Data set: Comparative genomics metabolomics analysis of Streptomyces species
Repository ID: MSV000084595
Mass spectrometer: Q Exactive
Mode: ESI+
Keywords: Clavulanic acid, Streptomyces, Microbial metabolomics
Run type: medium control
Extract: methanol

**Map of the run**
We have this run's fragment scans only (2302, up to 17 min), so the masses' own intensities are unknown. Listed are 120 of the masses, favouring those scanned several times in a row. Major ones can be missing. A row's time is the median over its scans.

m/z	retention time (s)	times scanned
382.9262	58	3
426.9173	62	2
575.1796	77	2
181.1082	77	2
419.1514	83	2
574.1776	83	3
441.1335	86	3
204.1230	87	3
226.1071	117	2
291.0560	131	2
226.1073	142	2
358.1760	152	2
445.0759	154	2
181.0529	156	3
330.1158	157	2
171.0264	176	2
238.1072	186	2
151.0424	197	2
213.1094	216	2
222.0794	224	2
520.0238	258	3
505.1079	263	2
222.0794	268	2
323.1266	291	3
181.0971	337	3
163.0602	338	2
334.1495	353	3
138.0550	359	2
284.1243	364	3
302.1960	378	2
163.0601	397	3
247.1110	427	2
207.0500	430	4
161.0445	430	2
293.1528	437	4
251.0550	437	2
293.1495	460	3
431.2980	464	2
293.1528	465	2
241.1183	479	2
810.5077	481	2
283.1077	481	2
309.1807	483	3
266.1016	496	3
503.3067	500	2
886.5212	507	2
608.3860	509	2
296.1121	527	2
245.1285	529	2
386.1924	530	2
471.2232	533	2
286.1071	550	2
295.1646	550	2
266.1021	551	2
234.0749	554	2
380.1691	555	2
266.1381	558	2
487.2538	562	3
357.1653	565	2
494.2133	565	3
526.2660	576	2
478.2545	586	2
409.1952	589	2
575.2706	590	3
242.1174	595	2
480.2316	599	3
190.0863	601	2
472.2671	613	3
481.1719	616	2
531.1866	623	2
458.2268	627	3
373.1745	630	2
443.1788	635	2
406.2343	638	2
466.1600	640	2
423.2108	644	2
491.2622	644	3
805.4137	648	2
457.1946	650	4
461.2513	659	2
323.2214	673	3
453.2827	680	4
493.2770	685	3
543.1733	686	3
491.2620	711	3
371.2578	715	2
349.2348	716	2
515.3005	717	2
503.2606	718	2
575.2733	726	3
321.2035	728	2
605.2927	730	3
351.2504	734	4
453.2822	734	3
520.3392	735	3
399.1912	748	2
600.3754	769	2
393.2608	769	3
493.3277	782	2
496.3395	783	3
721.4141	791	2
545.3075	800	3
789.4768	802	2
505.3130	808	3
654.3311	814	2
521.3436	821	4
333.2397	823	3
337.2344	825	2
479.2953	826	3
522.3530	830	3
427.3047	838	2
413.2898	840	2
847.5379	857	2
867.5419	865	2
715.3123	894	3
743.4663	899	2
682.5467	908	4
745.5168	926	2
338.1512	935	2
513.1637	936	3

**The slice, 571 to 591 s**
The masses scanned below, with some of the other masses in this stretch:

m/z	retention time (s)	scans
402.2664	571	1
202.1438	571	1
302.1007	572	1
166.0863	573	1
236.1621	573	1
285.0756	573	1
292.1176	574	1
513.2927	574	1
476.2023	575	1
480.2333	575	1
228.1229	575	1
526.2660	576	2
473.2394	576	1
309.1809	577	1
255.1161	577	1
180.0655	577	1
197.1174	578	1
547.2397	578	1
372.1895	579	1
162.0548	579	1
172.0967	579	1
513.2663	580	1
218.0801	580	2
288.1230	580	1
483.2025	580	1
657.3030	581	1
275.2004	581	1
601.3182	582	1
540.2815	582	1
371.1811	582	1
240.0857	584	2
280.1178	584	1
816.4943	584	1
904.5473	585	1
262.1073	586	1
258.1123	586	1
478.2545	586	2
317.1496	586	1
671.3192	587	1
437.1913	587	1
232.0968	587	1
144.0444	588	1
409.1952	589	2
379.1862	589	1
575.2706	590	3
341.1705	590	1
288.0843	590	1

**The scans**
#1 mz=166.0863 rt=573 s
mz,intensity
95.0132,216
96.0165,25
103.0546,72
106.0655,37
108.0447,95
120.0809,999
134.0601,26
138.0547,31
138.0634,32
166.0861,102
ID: Formula C9H11NO2, ion [M+H]+. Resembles Phenylalanine (NC(Cc1ccccc1)C(=O)O) but not peak for peak; possibly an isomer. Class: Carboxylic acids and derivatives.
Fragment ions: 103.0546 C8H7+ loss of CH5NO2; 120.0809 C8H10N+ loss of CH2O2; 166.0861 precursor

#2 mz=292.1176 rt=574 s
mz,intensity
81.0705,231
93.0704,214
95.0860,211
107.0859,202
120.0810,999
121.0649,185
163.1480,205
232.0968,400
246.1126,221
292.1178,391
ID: The ion is C15H18NO5+. Estimated probability 0.98.
Fragment ions: 81.0705 C6H9+; 93.0704 C7H9+; 95.0860 C7H11+; 107.0859 C8H11+; 120.0810 C8H10N+; 121.0649 C8H9O+; 232.0968 C13H14NO3+ loss of C2H4O2; 246.1126 C14H16NO3+ loss of CH2O2; 292.1178 precursor

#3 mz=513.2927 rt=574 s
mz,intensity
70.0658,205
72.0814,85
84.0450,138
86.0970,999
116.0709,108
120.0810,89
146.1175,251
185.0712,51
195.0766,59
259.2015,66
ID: Small ions: 146.1175 C7H16NO2+, 120.0810 C8H10N+, 116.0709 C5H10NO2+, 86.0970 C5H12N+, 84.0450 C4H6NO+.

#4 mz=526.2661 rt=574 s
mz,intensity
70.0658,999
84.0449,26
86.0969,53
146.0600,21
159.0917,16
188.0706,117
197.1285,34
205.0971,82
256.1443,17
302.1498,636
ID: Likely formula C27H35N5O6 ([M+H]+, ion C27H36N5O6+). Estimated probability 0.99.
Fragment ions: 70.0658 C4H8N+; 86.0969 C5H12N+; 188.0706 C11H10NO2+; 205.0971 C11H13N2O2+; 302.1498 C16H20N3O3+
Ranked candidates for C27H35N5O6 [M+H]+: CCC(C)C(NC(=O)C1CCC(=O)N1)C(=O)N1CCCC1C(=O)NC(Cc1c[nH]c2ccccc12)C(=O)O (in silico), p=0.16; CC(C)CC(NC(=O)C1CCC(=O)N1)C(=O)N1CCCC1C(=O)NC(Cc1c[nH]c2ccccc12)C(=O)O (in silico), p=0.07; not listed, p=0.77

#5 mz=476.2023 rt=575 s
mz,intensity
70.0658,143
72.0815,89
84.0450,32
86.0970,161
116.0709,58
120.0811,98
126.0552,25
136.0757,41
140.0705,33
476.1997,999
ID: Small ions: 140.0705 C7H10NO2+, 136.0757 C8H10NO+, 126.0552 C6H8NO2+, 120.0811 C8H10N+, 116.0709 C5H10NO2+, 86.0970 C5H12N+, 84.0450 C4H6NO+.

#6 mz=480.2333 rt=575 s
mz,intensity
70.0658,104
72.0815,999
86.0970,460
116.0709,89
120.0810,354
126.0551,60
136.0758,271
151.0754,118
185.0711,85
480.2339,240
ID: Small ions: 136.0758 C8H10NO+, 126.0551 C6H8NO2+, 120.0810 C8H10N+, 116.0709 C5H10NO2+, 86.0970 C5H12N+.

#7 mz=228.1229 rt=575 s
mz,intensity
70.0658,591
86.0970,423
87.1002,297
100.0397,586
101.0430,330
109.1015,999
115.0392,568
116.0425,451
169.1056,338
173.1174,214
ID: The ion is C11H18NO4+. Estimated probability 0.98.
Fragment ions: 70.0658 C4H8N+; 86.0970 C5H12N+; 100.0397 C4H6NO2+; 109.1015 C8H13+; 115.0392 C5H7O3+; 173.1174 C9H17O3+ loss of C2HNO

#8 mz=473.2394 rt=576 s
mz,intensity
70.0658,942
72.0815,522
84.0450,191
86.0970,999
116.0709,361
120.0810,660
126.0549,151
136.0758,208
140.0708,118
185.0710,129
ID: Tentative composition C24H33N4O6+. Estimated probability 0.63.
Fragment ions: 70.0658 C4H8N+; 72.0815 C4H10N+; 84.0450 C4H6NO+; 86.0970 C5H12N+; 116.0709 C5H10NO2+; 120.0810 C8H10N+; 126.0549 C6H8NO2+; 136.0758 C8H10NO+; 140.0708 C7H10NO2+; 185.0710 C11H9N2O+

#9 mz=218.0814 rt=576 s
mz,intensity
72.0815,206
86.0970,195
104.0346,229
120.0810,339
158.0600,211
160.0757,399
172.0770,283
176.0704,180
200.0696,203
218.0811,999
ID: The ion is C12H12NO3+. Estimated probability 0.98.
Fragment ions: 104.0346 C3H6NO3+; 120.0810 C8H10N+ loss of C4H2O3; 158.0600 C10H8NO+ loss of C2H4O2; 160.0757 C10H10NO+ loss of C2H2O2; 172.0770 C11H10NO+ loss of CH2O2; 176.0704 C10H10NO2+ loss of C2H2O; 218.0811 precursor
Ranked candidates for C12H11NO3 [M+H]+: 3-phenyl-2-(prop-2-ynoylamino)propanoic acid, C#CC(=O)NC(Cc1ccccc1)C(=O)O, p=0.07; N-(1,3-benzodioxol-5-yl)pent-4-ynamide, C#CCCC(=O)Nc1ccc2c(c1)OCO2, p=0.04; not listed, p=0.89

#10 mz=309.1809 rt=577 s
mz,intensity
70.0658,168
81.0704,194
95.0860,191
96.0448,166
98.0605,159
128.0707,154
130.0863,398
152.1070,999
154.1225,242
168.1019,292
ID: Candidate ion formulas, none certain: C16H25N2O4+ 0.62. Top candidate: [M+H]+ of C16H24N2O4. Under C16H25N2O4+: peaks explained: 168.1019 C9H14NO2+, 154.1225 C9H16NO+, 152.1070 C9H14NO+, 130.0863 C6H12NO2+, 128.0707 C6H10NO2+, 98.0605 C5H8NO+, 96.0448 C5H6NO+, 95.0860 C7H11+, 81.0704 C6H9+, 70.0658 C4H8N+.

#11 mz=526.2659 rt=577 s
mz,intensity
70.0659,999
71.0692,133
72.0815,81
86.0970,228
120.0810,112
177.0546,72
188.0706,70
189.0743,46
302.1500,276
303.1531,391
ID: Likely formula C27H35N5O6 ([M+H]+, ion C27H36N5O6+). Estimated probability 0.74.
Fragment ions: 70.0659 C4H8N+; 72.0815 C4H10N+; 86.0970 C5H12N+; 120.0810 C8H10N+; 177.0546 C10H9O3+; 188.0706 C11H10NO2+; 302.1500 C16H20N3O3+

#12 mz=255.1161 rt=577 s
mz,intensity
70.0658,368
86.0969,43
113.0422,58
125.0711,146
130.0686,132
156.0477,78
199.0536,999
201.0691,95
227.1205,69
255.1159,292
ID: The ion is C12H19N2O2S+. Estimated probability 0.99.
Fragment ions: 70.0658 C4H8N+; 86.0969 C5H12N+; 113.0422 C6H9S+; 125.0711 C6H9N2O+; 130.0686 C6H12NS+; 156.0477 C7H10NOS+ loss of C5H9NO; 199.0536 C8H11N2O2S+ loss of C4H8; 201.0691 C8H13N2O2S+ loss of C4H6; 255.1159 precursor

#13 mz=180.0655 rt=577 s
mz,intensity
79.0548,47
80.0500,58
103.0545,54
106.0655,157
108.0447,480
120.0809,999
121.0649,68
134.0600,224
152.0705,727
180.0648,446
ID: The ion is C9H10NO3+. Estimated probability 0.99.
Fragment ions: 79.0548 C6H7+; 80.0500 C5H6N+; 103.0545 C8H7+ loss of CH3NO3; 106.0655 C7H8N+ loss of C2H2O3; 108.0447 C6H6NO+ loss of C3H4O2; 121.0649 C8H9O+ loss of CHNO2; 134.0600 C8H8NO+ loss of CH2O2; 152.0705 C8H10NO2+ loss of CO; 180.0648 precursor
Ranked candidates: 2-[2-formyl-5-(hydroxymethyl)pyrrol-1-yl]propanoic acid, CC(C(=O)O)n1c(C=O)ccc1CO as [M+H-H2O]+ (in silico), p=0.12; CC1C(=O)OCc2ccc(C=O)n21 as [M+H]+, p=0.08; not listed, p=0.80

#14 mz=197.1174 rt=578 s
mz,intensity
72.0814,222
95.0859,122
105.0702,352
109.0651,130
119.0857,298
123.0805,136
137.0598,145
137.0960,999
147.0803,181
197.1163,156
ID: The ion is C11H17O3+. Estimated probability 1.00.
Fragment ions: 95.0859 C7H11+; 105.0702 C8H9+ loss of C3H8O3; 109.0651 C7H9O+ loss of C4H8O2; 119.0857 C9H11+ loss of C2H6O3; 123.0805 C8H11O+ loss of C3H6O2; 137.0598 C8H9O2+ loss of C3H8O; 137.0960 C9H13O+ loss of C2H4O2; 147.0803 C10H11O+; 197.1163 precursor

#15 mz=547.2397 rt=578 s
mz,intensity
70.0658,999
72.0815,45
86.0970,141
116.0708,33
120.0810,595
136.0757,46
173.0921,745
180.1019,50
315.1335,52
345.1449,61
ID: Small ions: 173.0921 C7H13N2O3+, 120.0810 C8H10N+, 86.0970 C5H12N+.

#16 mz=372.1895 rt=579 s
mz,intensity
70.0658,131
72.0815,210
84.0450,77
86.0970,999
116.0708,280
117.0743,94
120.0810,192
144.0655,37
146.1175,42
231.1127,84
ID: Small ions: 120.0810 C8H10N+, 116.0708 C5H10NO2+, 86.0970 C5H12N+, 84.0450 C4H6NO+.

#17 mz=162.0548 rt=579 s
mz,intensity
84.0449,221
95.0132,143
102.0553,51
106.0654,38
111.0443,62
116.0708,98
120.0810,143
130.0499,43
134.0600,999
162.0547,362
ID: The ion is C9H8NO2+. Estimated probability 0.99.
Fragment ions: 95.0132 C5H3O2+ loss of C4H5N; 134.0600 C8H8NO+ loss of CO; 162.0547 precursor

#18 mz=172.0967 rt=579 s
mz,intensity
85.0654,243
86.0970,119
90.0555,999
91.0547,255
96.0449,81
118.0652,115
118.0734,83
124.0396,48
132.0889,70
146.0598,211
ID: Likely formula C8H13NO3 ([M+H]+, ion C8H14NO3+). Estimated probability 0.97.
Fragment ions: 85.0654 C5H9O+ loss of C3H5NO2; 86.0970 C5H12N+ loss of C3H2O3; 90.0555 C3H8NO2+ loss of C5H6O; 91.0547 C7H7+; 96.0449 C5H6NO+ loss of C3H8O2; 118.0652 C8H8N+ loss of 3 H2O; 124.0396 C6H6NO2+

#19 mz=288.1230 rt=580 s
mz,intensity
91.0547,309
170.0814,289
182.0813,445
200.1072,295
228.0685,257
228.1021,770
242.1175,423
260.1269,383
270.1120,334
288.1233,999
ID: The ion is C16H18NO4+. Estimated probability 0.98.
Fragment ions: 91.0547 C7H7+; 170.0814 C8H12NO3+; 182.0813 C9H12NO3+; 200.1072 C13H14NO+ loss of C3H4O3; 228.1021 C14H14NO2+ loss of C2H4O2; 242.1175 C15H16NO2+ loss of CH2O2; 270.1120 C16H16NO3+ loss of H2O; 288.1233 precursor

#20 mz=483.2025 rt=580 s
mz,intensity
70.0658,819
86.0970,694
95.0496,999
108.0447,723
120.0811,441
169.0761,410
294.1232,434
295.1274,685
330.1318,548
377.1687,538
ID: Small ions: 120.0811 C8H10N+, 108.0447 C6H6NO+, 95.0496 C6H7O+, 86.0970 C5H12N+.

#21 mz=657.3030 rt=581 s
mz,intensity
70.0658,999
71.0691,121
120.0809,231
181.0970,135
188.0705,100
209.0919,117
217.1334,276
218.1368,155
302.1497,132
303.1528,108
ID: Likely formula C35H40N6O7 ([M+H]+, ion C35H41N6O7+). Estimated probability 0.82.
Fragment ions: 70.0658 C4H8N+; 120.0809 C8H10N+; 181.0970 C9H13N2O2+; 188.0705 C11H10NO2+; 209.0919 C10H13N2O3+; 217.1334 C13H17N2O+; 302.1497 C16H20N3O3+

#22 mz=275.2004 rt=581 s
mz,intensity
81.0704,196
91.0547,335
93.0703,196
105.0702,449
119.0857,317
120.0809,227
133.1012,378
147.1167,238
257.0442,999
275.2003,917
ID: Small ions: 147.1167 C11H15+, 133.1012 C10H13+, 119.0857 C9H11+, 105.0702 C8H9+, 93.0703 C7H9+, 91.0547 C7H7+, 81.0704 C6H9+.

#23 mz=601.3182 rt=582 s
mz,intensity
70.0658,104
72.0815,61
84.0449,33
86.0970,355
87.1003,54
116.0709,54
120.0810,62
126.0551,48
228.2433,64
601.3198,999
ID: Small ions: 126.0551 C6H8NO2+, 120.0810 C8H10N+, 116.0709 C5H10NO2+, 86.0970 C5H12N+, 84.0449 C4H6NO+.

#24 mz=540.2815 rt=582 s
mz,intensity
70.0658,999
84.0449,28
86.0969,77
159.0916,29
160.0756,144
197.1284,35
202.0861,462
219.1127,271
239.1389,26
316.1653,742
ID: Small ions: 160.0756 C10H10NO+, 86.0969 C5H12N+.

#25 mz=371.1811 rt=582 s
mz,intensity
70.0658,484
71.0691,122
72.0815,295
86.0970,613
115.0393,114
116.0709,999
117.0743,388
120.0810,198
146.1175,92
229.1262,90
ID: Likely formula C17H26N2O7 ([M+H]+, ion C17H27N2O7+). Estimated probability 0.91. Class: Carboxylic acids and derivatives.
Fragment ions: 70.0658 C4H8N+; 72.0815 C4H10N+; 86.0970 C5H12N+; 115.0393 C5H7O3+; 116.0709 C5H10NO2+; 120.0810 C8H10N+; 146.1175 C7H16NO2+
Ranked candidates for C17H26N2O7 [M+H]+: CCOC(=O)C1OC1C(=O)NC(C(=O)N1CCCC1C(=O)O)C(C)CC, p=0.14; not listed, p=0.86

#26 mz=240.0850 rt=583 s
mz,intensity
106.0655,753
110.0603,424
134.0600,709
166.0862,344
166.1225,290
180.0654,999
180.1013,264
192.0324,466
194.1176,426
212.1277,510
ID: Likely formula C11H13NO5 ([M+H]+, ion C11H14NO5+). Estimated probability 0.74.
Fragment ions: 106.0655 C7H8N+; 110.0603 C6H8NO+; 134.0600 C8H8NO+; 166.0862 C9H12NO2+ loss of C2H2O3; 180.0654 C9H10NO3+ loss of C2H4O2

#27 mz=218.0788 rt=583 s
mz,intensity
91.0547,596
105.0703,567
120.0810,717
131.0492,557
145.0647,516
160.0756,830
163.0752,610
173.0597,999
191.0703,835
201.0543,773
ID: Small ions: 120.0810 C8H10N+, 105.0703 C8H9+, 91.0547 C7H7+.

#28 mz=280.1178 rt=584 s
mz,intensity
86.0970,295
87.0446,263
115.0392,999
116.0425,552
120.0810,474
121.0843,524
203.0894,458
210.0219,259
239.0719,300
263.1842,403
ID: Likely formula C14H17NO5 ([M+H]+, ion C14H18NO5+).

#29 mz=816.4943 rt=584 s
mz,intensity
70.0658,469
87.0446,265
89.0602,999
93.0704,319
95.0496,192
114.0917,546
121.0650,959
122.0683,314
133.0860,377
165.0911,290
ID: Tentative composition C38H74NO17+. Estimated probability 0.76.
Fragment ions: 87.0446 C4H7O2+; 89.0602 C4H9O2+; 93.0704 C7H9+; 95.0496 C6H7O+; 121.0650 C8H9O+; 133.0860 C6H13O3+; 165.0911 C10H13O2+

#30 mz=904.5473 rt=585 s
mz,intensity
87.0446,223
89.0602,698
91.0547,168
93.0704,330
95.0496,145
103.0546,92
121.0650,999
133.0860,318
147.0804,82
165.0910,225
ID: Tentatively OCCOCCOCCOCCOCCOCCOCCOCCOCCOCCOCCOCCOCCOCCOCCOCCOCCOCCOc1ccccc1 (C42H78O19, [M+NH4]+). Estimated probability 0.63.
Fragment ions: 87.0446 C4H7O2+; 89.0602 C4H9O2+; 91.0547 C7H7+; 93.0704 C7H9+; 95.0496 C6H7O+; 103.0546 C8H7+; 121.0650 C8H9O+; 133.0860 C6H13O3+; 147.0804 C10H11O+; 165.0910 C10H13O2+
Ranked candidates for C42H78O19 [M+NH4]+: OCCOCCOCCOCCOCCOCCOCCOCCOCCOCCOCCOCCOCCOCCOCCOCCOCCOCCOc1ccccc1, p=0.63; not listed, p=0.37

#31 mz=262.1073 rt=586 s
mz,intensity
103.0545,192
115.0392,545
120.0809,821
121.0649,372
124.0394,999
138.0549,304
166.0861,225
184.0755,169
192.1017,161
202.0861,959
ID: The ion is C14H16NO4+. Estimated probability 1.00. Class: Carboxylic acids and derivatives.
Fragment ions: 103.0545 C8H7+; 115.0392 C5H7O3+; 120.0809 C8H10N+; 121.0649 C8H9O+; 124.0394 C6H6NO2+; 138.0549 C7H8NO2+; 166.0861 C9H12NO2+ loss of C5H4O2; 184.0755 C12H10NO+ loss of C2H6O3; 192.1017 C11H14NO2+ loss of C3H2O2; 202.0861 C12H12NO2+ loss of C2H4O2

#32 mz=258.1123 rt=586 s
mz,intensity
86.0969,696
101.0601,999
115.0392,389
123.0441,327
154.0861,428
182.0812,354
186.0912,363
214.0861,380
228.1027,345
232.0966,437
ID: Tentative composition C15H16NO3+. Estimated probability 0.87.
Fragment ions: 101.0601 C5H9O2+; 115.0392 C5H7O3+; 123.0441 C7H7O2+; 154.0861 C8H12NO2+; 182.0812 C9H12NO3+ loss of C6H4; 186.0912 C12H12NO+ loss of C3H4O2; 214.0861 C13H12NO2+ loss of C2H4O; 228.1027 C14H14NO2+ loss of CH2O; 232.0966 C13H14NO3+ loss of C2H2

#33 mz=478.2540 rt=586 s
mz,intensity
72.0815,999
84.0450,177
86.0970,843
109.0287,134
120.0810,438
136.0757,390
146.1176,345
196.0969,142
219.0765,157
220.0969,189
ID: Tentative composition C24H36N3O7+. Estimated probability 0.65.
Fragment ions: 72.0815 C4H10N+; 84.0450 C4H6NO+; 86.0970 C5H12N+; 109.0287 C6H5O2+; 120.0810 C8H10N+; 136.0757 C8H10NO+; 146.1176 C7H16NO2+; 196.0969 C10H14NO3+; 219.0765 C11H11N2O3+; 220.0969 C12H14NO3+

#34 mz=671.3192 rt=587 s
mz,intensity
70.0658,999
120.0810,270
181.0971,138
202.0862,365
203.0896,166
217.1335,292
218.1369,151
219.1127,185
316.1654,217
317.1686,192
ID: Likely formula C36H42N6O7 ([M+H]+, ion C36H43N6O7+). Estimated probability 0.82.
Fragment ions: 70.0658 C4H8N+; 120.0810 C8H10N+; 181.0971 C9H13N2O2+; 202.0862 C12H12NO2+; 217.1335 C13H17N2O+; 219.1127 C12H15N2O2+; 316.1654 C17H22N3O3+

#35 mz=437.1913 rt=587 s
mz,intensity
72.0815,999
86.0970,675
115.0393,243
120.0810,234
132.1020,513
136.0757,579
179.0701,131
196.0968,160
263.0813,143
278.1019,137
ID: Small ions: 136.0757 C8H10NO+, 132.1020 C6H14NO2+, 120.0810 C8H10N+, 115.0393 C5H7O3+, 86.0970 C5H12N+.

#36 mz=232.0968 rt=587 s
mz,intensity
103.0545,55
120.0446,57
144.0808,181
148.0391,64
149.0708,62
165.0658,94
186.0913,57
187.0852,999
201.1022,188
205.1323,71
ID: Tentative composition C13H14NO3+. Another ion of the same compound would help confirm this. Much of the strong signal is not assigned to this ion.

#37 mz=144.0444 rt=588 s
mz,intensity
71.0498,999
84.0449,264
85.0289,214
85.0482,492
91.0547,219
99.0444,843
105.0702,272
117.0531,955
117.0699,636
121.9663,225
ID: Tentative composition C9H6NO+. The call may need more than this one scan. Much of the strong signal is not assigned to this ion.

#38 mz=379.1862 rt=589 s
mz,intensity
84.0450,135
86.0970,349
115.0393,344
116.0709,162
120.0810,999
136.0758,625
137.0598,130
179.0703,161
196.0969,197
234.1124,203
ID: Tentative composition C19H27N2O6+. Estimated probability 0.58. Class: Carboxylic acids and derivatives.
Fragment ions: 84.0450 C4H6NO+; 86.0970 C5H12N+; 115.0393 C5H7O3+; 116.0709 C5H10NO2+; 120.0810 C8H10N+; 136.0758 C8H10NO+; 137.0598 C8H9O2+; 179.0703 C10H11O3+; 196.0969 C10H14NO3+; 234.1124 C13H16NO3+

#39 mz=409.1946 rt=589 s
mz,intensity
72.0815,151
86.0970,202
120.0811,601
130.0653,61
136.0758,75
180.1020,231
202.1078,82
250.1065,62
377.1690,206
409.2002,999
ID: Precursor loses CH4O to 377.1690. Small ions: 136.0758 C8H10NO+, 130.0653 C9H8N+, 120.0811 C8H10N+, 86.0970 C5H12N+. Candidate ion formulas, none certain: C18H30N2NaO7+ 0.10.

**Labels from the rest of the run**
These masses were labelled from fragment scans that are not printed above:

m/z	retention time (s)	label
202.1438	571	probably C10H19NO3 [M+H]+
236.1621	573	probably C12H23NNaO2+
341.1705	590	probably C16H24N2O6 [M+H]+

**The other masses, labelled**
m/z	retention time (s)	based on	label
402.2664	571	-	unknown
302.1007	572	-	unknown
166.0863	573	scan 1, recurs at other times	tentatively Phenylalanine or an isomer, C9H11NO2 [M+H]+ (perhaps background, or a peak's tail)
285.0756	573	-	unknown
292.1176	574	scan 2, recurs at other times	C15H18NO5+ (perhaps background, or a peak's tail)
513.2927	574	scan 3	unknown
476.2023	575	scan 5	unknown
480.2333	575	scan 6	unknown
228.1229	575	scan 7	C11H18NO4+
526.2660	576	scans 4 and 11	probably C27H35N5O6 [M+H]+
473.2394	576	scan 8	tentatively C24H33N4O6+
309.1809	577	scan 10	unknown
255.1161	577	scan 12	C12H19N2O2S+
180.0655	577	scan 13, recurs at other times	C9H10NO3+ (perhaps background, or a peak's tail)
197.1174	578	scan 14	C11H17O3+
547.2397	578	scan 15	unknown
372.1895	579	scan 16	unknown
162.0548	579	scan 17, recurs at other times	C9H8NO2+ (perhaps background, or a peak's tail)
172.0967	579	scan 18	probably C8H13NO3 [M+H]+
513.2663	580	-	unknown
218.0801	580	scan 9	C12H12NO3+
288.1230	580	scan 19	C16H18NO4+
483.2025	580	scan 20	unknown
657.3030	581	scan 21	probably C35H40N6O7 [M+H]+
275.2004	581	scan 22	unknown
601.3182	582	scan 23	unknown
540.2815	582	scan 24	unknown
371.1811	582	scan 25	probably C17H26N2O7 [M+H]+
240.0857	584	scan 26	probably C11H13NO5 [M+H]+
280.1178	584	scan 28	probably C14H17NO5 [M+H]+
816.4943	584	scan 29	tentatively C38H74NO17+
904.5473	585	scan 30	tentatively OCCOCCOCCOCCOCCOCCOCCOCCOCCOCCOCCOCCOCCOCCOCCOCCOCCOCCOc1ccccc1, C42H78O19 [M+NH4]+, usually a lab contaminant
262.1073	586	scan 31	C14H16NO4+
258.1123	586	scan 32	tentatively C15H16NO3+
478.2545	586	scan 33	tentatively C24H36N3O7+
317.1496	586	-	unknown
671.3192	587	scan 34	probably C36H42N6O7 [M+H]+
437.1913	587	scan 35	unknown
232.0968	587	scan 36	tentatively C13H14NO3+ (the spectrum may be mixed)
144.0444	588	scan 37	tentatively C9H6NO+ (the spectrum may be mixed)
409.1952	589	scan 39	unknown
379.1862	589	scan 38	tentatively C19H27N2O6+
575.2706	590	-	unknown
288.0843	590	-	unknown